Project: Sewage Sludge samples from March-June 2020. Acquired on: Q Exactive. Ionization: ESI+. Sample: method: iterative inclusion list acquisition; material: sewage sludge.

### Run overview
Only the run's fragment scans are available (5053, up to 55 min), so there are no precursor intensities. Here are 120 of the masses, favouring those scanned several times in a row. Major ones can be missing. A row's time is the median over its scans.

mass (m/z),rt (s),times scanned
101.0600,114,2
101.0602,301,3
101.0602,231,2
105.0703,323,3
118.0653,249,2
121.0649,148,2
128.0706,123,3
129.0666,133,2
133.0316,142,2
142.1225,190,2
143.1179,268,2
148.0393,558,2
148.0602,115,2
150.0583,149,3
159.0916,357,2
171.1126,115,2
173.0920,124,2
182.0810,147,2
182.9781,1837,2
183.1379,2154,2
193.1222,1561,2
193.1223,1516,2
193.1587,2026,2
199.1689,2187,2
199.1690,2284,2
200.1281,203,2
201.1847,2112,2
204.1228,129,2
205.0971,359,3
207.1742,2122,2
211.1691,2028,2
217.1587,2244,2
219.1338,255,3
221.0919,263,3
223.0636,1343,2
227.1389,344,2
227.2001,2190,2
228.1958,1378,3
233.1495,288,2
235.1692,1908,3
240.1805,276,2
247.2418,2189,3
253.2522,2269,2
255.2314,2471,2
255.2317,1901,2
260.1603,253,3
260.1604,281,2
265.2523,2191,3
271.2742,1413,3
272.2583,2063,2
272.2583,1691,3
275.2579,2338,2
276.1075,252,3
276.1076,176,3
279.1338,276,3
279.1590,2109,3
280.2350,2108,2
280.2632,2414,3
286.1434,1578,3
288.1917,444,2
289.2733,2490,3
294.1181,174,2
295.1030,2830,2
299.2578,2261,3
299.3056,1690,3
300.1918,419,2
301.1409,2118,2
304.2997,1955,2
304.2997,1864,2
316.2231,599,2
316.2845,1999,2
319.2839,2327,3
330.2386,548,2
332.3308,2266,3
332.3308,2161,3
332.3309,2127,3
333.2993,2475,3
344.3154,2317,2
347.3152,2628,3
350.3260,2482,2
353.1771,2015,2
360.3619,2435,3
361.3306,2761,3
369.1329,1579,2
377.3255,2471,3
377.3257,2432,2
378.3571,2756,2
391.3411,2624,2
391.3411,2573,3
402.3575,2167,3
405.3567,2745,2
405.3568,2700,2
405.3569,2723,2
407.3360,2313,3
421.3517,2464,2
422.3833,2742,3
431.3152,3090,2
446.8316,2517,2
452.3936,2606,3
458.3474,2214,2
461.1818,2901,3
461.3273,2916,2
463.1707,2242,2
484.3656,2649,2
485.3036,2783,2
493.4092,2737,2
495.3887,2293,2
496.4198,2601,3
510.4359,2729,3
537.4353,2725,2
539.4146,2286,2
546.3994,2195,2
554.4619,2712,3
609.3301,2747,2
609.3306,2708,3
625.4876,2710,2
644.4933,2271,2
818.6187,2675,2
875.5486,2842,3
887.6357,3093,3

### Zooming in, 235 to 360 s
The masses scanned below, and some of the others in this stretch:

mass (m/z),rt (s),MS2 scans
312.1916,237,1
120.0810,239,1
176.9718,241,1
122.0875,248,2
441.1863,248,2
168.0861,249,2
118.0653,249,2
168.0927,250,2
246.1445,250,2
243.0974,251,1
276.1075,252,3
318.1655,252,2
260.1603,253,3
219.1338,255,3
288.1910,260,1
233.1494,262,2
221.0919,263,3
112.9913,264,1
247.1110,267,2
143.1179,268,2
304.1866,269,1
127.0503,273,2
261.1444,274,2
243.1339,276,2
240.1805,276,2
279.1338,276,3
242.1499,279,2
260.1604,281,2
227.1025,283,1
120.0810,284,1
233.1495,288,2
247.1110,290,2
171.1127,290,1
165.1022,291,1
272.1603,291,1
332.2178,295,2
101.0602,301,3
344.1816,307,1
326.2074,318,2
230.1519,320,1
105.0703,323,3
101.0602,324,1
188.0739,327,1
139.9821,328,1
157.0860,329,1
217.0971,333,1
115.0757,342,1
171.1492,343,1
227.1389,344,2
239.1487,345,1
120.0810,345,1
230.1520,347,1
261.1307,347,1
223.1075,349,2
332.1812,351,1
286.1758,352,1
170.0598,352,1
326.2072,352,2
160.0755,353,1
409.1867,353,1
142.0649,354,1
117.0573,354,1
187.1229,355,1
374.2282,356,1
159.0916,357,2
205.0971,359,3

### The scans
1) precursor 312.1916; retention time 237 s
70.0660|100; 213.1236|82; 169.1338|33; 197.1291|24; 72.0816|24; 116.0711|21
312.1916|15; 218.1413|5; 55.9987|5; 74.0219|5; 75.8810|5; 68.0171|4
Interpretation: Assigned product ions: 213.1236 C10H17N2O3+, 197.1291 C10H17N2O2+, 169.1338 C9H17N2O+, 70.0660 C4H8N+. Level 2: Val-pro-pro | C15H25N3O4 | [M+H]+ | CC(C)C(N)C(=O)N1CCCC1C(=O)N1CCCC1C(=O)O

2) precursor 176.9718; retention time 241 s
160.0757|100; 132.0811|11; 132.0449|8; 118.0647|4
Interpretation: Not annotated.

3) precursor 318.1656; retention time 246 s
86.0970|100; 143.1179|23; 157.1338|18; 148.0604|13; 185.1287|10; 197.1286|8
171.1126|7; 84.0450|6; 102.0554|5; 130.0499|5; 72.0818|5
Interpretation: Fragments: 143.1179 C7H15N2O+, 86.0970 C5H12N+. C13H24N3O6+; most likely C13H23N3O6 as [M+H]+. No structure assigned.

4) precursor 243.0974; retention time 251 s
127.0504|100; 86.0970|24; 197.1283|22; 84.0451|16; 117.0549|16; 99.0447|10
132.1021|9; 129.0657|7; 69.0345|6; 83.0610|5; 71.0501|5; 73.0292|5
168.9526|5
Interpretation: Formula C10H14N2O5, ion [M+H]+. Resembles Thymidine (Cc1cn(C2CC(O)C(CO)O2)c(=O)[nH]c1=O) but not peak for peak; possibly an isomer.

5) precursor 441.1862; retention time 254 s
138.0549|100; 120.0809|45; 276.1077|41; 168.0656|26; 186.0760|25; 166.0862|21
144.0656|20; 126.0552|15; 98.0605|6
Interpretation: Assigned product ions: 168.0656 C8H10NO3+, 138.0549 C7H8NO2+, 120.0809 C8H10N+. C20H29N2O9+; most likely C20H28N2O9 as [M+H]+. No structure assigned.

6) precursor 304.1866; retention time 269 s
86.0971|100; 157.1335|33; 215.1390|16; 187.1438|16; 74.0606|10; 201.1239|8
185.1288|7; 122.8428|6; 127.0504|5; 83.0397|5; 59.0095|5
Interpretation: Fragments: 215.1390 C10H19N2O3+, 157.1335 C8H17N2O+, 86.0971 C5H12N+. C13H26N3O5+; most likely C13H25N3O5 as [M+H]+. No structure assigned.

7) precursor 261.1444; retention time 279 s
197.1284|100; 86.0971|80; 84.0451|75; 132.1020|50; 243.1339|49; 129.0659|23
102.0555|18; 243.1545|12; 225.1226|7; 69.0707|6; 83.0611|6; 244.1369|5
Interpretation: Fragments: 197.1284 C10H17N2O2+, 86.0971 C5H12N+. C11H21N2O5+; most likely C11H20N2O5 as [M+H]+. No structure assigned.
Structure candidates for C11H20N2O5 [M+H]+, most likely first:
  glutamylisoleucine, CCC(C)C(NC(=O)C(N)CCC(=O)O)C(=O)O (0.43)
  Glu-Leu, CC(C)CC(NC(=O)C(N)CCC(=O)O)C(=O)O (0.03)
  gamma-Glu-Ile, CCC(C)C(NC(=O)CCC(N)C(=O)O)C(=O)O (0.03)
  other (0.51)

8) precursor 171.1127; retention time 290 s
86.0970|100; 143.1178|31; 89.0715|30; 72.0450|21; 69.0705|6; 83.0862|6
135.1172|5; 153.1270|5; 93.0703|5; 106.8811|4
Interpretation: Fragments: 143.1178 C7H15N2O+, 86.0970 C5H12N+. Composition C8H15N2O2+; not identified further.

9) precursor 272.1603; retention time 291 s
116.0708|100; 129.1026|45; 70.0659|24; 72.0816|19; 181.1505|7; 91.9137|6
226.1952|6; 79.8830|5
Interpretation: Fragment formulas: 129.1026 C6H13N2O+, 116.0708 C5H10NO2+. C12H22N3O4+; most likely C12H21N3O4 as [M+H]+. No structure assigned.
Structure candidates for C12H21N3O4 [M+H]+, most likely first:
  Val-Gly-Pro, CC(C)C(N)C(=O)NCC(=O)N1CCCC1C(=O)O (0.08)
  Gly-Val-Pro, CC(C)C(NC(=O)CN)C(=O)N1CCCC1C(=O)O (0.08)
  other (0.84)

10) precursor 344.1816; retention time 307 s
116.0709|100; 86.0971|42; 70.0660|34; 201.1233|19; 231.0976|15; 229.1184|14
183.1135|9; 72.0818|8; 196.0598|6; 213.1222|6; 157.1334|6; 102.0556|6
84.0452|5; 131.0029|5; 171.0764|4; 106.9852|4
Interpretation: C15H26N3O6+; most likely C15H25N3O6 as [M+H]+. No structure assigned.
Structure candidates for C15H25N3O6 [M+H]+, most likely first:
  Ile-Asp-Pro, CCC(C)C(N)C(=O)NC(CC(=O)O)C(=O)N1CCCC1C(=O)O (0.18)
  Leu-Asp-Pro, CC(C)CC(N)C(=O)NC(CC(=O)O)C(=O)N1CCCC1C(=O)O (0.17)
  other (0.65)

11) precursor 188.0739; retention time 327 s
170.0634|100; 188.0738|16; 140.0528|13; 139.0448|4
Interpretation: Assigned product ions: 170.0634 C8H12NOS+, 140.0528 C7H10NS+. C8H14NO2S+; most likely C8H13NO2S as [M+H]+. No structure assigned.

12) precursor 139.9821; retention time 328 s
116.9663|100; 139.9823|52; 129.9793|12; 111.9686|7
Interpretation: Likely inorganic or metal-containing ion.

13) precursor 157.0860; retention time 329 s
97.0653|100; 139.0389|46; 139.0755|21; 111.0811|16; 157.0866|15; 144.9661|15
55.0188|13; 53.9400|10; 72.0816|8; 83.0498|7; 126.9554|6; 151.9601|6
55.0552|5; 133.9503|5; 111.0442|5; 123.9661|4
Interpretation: Assigned product ions: 139.0755 C8H11O2+, 111.0811 C7H11O+, 97.0653 C6H9O+. Composition C8H13O3+; not identified further.
Structure candidates for C8H12O3 [M+H]+, most likely first:
  acetyl (E)-hex-3-enoate, CCC=CCC(=O)OC(C)=O (0.05)
  [(E)-4-hydroxybut-2-enyl] cyclopropanecarboxylate, O=C(OCC=CCO)C1CC1 (0.04)
  CC=CC(=O)OCC=CCO (in silico) (0.04)
  other (0.87)

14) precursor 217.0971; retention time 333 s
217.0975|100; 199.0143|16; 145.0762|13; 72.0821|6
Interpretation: Tentative composition C12H13N2O2+.

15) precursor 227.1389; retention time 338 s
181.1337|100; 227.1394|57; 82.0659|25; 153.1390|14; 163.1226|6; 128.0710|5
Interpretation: Peaks explained: 181.1337 C10H17N2O+, 82.0659 C5H8N+. C11H19N2O3+; most likely C11H18N2O3 as [M+H]+. No structure assigned.
Structure candidates for C11H18N2O3 [M+H]+, most likely first:
  CC(C)C(NC(=O)C1CCCC=N1)C(=O)O (in silico) (0.18)
  other (0.82)

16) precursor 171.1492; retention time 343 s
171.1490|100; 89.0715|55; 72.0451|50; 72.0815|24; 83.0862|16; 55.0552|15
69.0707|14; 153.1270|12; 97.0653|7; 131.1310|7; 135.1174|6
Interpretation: C9H19N2O+; most likely C9H18N2O as [M+H]+. No structure assigned.
Structure candidates for C9H18N2O [M+H]+, most likely first:
  3-Cyclohexyl-1,1-dimethylurea, CN(C)C(=O)NC1CCCCC1 (0.40)
  other (0.60)

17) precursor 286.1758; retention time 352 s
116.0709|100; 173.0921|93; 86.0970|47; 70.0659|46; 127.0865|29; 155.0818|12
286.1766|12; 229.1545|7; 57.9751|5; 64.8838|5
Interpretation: Tentative composition C13H24N3O4+. Another ion of the same compound would help confirm this.

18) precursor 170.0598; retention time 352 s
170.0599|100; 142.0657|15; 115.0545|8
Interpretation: Fragments: 142.0657 C10H8N+, 115.0545 C9H7+. Composition C11H8NO+; not identified further.
Structure candidates, most likely first:
  3-amino-2-naphthoic acid, Nc1cc2ccccc2cc1C(=O)O as [M+H-H2O]+ (0.13)
  Indoleacrylic acid, O=C(O)C=Cc1c[nH]c2ccccc12 as [M+H-H2O]+ (0.04)
  pyrrolo[1,2-a]indol-4-one, O=C1c2ccccc2-n2cccc21 as [M+H]+ (0.04)
  2H-indeno[1,2-c]pyrrol-4-one, O=C1c2ccccc2-c2c[nH]cc21 as [M+H]+ (0.03)
  1H-indeno[1,2-b]pyrrol-4-one, O=C1c2ccccc2-c2[nH]ccc21 as [M+H]+ (0.03)
  other (0.73)

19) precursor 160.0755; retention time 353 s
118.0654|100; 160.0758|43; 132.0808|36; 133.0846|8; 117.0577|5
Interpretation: Assigned product ions: 132.0808 C9H10N+, 118.0654 C8H8N+. C10H10NO+; most likely C10H9NO as [M+H]+. No structure assigned.
Structure candidates for C10H9NO [M+H]+, most likely first:
  Indole-3-acetaldehyde, O=CCc1c[nH]c2ccccc12 (0.17)
  other (0.83)

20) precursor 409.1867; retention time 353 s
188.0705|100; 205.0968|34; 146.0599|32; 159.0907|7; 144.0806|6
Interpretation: Composition C22H25N4O4+; not identified further. Class: Indoles and derivatives.

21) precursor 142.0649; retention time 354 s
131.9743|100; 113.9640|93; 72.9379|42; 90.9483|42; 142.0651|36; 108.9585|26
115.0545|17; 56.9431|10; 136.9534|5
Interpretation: Neutral losses: HCN to 115.0545. Composition C10H8N+; not identified further. Possibly formed in the source. Some main peaks are unassigned, so the spectrum may be mixed.

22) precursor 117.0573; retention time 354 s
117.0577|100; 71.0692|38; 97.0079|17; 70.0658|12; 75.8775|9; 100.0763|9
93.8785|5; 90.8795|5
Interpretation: No annotation.

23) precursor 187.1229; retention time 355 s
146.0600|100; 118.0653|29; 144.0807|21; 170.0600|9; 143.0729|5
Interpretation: Fragment formulas: 144.0807 C10H10N+, 118.0653 C8H8N+. Composition C12H15N2+; not identified further. Some main peaks are unassigned, so the spectrum may be mixed.

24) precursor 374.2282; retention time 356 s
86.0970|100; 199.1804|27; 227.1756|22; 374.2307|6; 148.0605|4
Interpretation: Peaks explained: 199.1804 C11H23N2O+, 86.0970 C5H12N+. Tentatively Ile-Ile-Glu, CCC(C)C(N)C(=O)NC(C(=O)NC(CCC(=O)O)C(=O)O)C(C)CC or a related isomer (C17H31N3O6, [M+H]+).
Structure candidates for C17H31N3O6 [M+H]+, most likely first:
  Ile-Ile-Glu, CCC(C)C(N)C(=O)NC(C(=O)NC(CCC(=O)O)C(=O)O)C(C)CC (0.16)
  Leu-Leu-Glu, CC(C)CC(N)C(=O)NC(CC(C)C)C(=O)NC(CCC(=O)O)C(=O)O (0.10)
  Ile-Leu-Glu, CCC(C)C(N)C(=O)NC(CC(C)C)C(=O)NC(CCC(=O)O)C(=O)O (0.07)
  Leu-Ile-Glu, CCC(C)C(NC(=O)C(N)CC(C)C)C(=O)NC(CCC(=O)O)C(=O)O (0.05)
  other (0.62)

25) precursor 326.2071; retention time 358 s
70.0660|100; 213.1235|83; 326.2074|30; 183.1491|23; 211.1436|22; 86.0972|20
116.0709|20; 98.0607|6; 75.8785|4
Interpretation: Fragments: 213.1235 C10H17N2O3+, 183.1491 C10H19N2O+, 86.0972 C5H12N+, 70.0660 C4H8N+. Tentatively Ile-Pro-Pro, CCC(C)C(N)C(=O)N1CCCC1C(=O)N1CCCC1C(=O)O or a related isomer (C16H27N3O4, [M+H]+).

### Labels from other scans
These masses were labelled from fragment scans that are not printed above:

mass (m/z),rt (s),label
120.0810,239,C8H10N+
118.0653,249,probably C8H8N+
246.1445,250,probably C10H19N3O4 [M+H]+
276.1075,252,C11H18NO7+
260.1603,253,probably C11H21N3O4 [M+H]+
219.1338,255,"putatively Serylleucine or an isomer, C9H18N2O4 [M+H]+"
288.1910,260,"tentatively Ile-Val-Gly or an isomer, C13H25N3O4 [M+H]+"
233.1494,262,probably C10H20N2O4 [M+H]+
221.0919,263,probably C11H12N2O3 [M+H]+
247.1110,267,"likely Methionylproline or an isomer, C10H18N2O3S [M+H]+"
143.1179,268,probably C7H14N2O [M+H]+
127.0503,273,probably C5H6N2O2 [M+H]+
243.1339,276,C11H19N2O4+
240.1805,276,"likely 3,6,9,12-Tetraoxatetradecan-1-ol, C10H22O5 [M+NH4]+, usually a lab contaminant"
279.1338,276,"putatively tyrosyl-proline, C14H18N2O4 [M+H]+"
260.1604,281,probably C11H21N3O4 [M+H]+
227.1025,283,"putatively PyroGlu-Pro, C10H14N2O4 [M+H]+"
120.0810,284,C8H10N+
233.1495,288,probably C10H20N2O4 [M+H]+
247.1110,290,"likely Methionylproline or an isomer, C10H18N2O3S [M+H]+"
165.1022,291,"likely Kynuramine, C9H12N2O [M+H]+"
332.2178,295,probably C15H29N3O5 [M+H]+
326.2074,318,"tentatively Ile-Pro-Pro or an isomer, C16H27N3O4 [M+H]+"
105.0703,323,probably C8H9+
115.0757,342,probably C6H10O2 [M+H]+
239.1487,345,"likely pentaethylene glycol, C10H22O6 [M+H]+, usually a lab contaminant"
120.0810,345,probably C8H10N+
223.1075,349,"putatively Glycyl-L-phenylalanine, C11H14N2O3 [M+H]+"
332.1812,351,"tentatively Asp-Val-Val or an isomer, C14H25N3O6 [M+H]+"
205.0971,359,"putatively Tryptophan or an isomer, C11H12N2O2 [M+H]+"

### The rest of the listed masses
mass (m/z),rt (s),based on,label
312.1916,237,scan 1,"putatively Val-pro-pro, C15H25N3O4 [M+H]+"
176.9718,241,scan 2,unknown
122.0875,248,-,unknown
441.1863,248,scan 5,probably C20H28N2O9 [M+H]+
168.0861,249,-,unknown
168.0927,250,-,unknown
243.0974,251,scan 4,"tentatively Thymidine or an isomer, C10H14N2O5 [M+H]+"
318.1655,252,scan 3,probably C13H23N3O6 [M+H]+
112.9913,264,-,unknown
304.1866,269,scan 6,probably C13H25N3O5 [M+H]+
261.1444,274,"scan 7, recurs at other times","probably C11H20N2O5 [M+H]+ (perhaps background, or a peak's tail)"
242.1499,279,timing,probably [M+H-H2O]+ of the molecule that gives 260.1604 (C11H21N3O4)
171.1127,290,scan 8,C8H15N2O2+
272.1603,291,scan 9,probably C12H21N3O4 [M+H]+
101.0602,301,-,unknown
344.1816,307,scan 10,probably C15H25N3O6 [M+H]+
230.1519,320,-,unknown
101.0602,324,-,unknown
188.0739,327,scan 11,probably C8H13NO2S [M+H]+
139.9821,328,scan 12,probably an inorganic or metal-containing ion
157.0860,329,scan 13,C8H13O3+
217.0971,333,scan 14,tentatively C12H13N2O2+
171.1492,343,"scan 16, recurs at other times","probably C9H18N2O [M+H]+ (perhaps background, or a peak's tail)"
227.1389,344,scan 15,probably C11H18N2O3 [M+H]+
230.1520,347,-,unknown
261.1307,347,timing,"probably [M+Na]+ of the molecule that gives 239.1487 (likely pentaethylene glycol), usually a lab contaminant"
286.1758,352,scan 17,tentatively C13H24N3O4+
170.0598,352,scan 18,C11H8NO+
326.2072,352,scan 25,"tentatively Ile-Pro-Pro or an isomer, C16H27N3O4 [M+H]+"
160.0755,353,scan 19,probably C10H9NO [M+H]+
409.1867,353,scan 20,C22H25N4O4+
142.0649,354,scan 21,probably C10H8N+ (the spectrum may be mixed)
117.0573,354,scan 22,unknown
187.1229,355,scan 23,probably C12H15N2+ (the spectrum may be mixed)
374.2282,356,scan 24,"tentatively Ile-Ile-Glu or an isomer, C17H31N3O6 [M+H]+"
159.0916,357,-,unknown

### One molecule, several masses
- At 281 s, 2 masses probably come from one molecule, C11H21N3O4: 260.1604 [M+H]+ and 242.1499 [M+H-H2O]+.
- At 345 s, 2 masses probably come from one molecule, likely pentaethylene glycol (C10H22O6), usually a lab contaminant: 239.1487 [M+H]+ and 261.1307 [M+Na]+.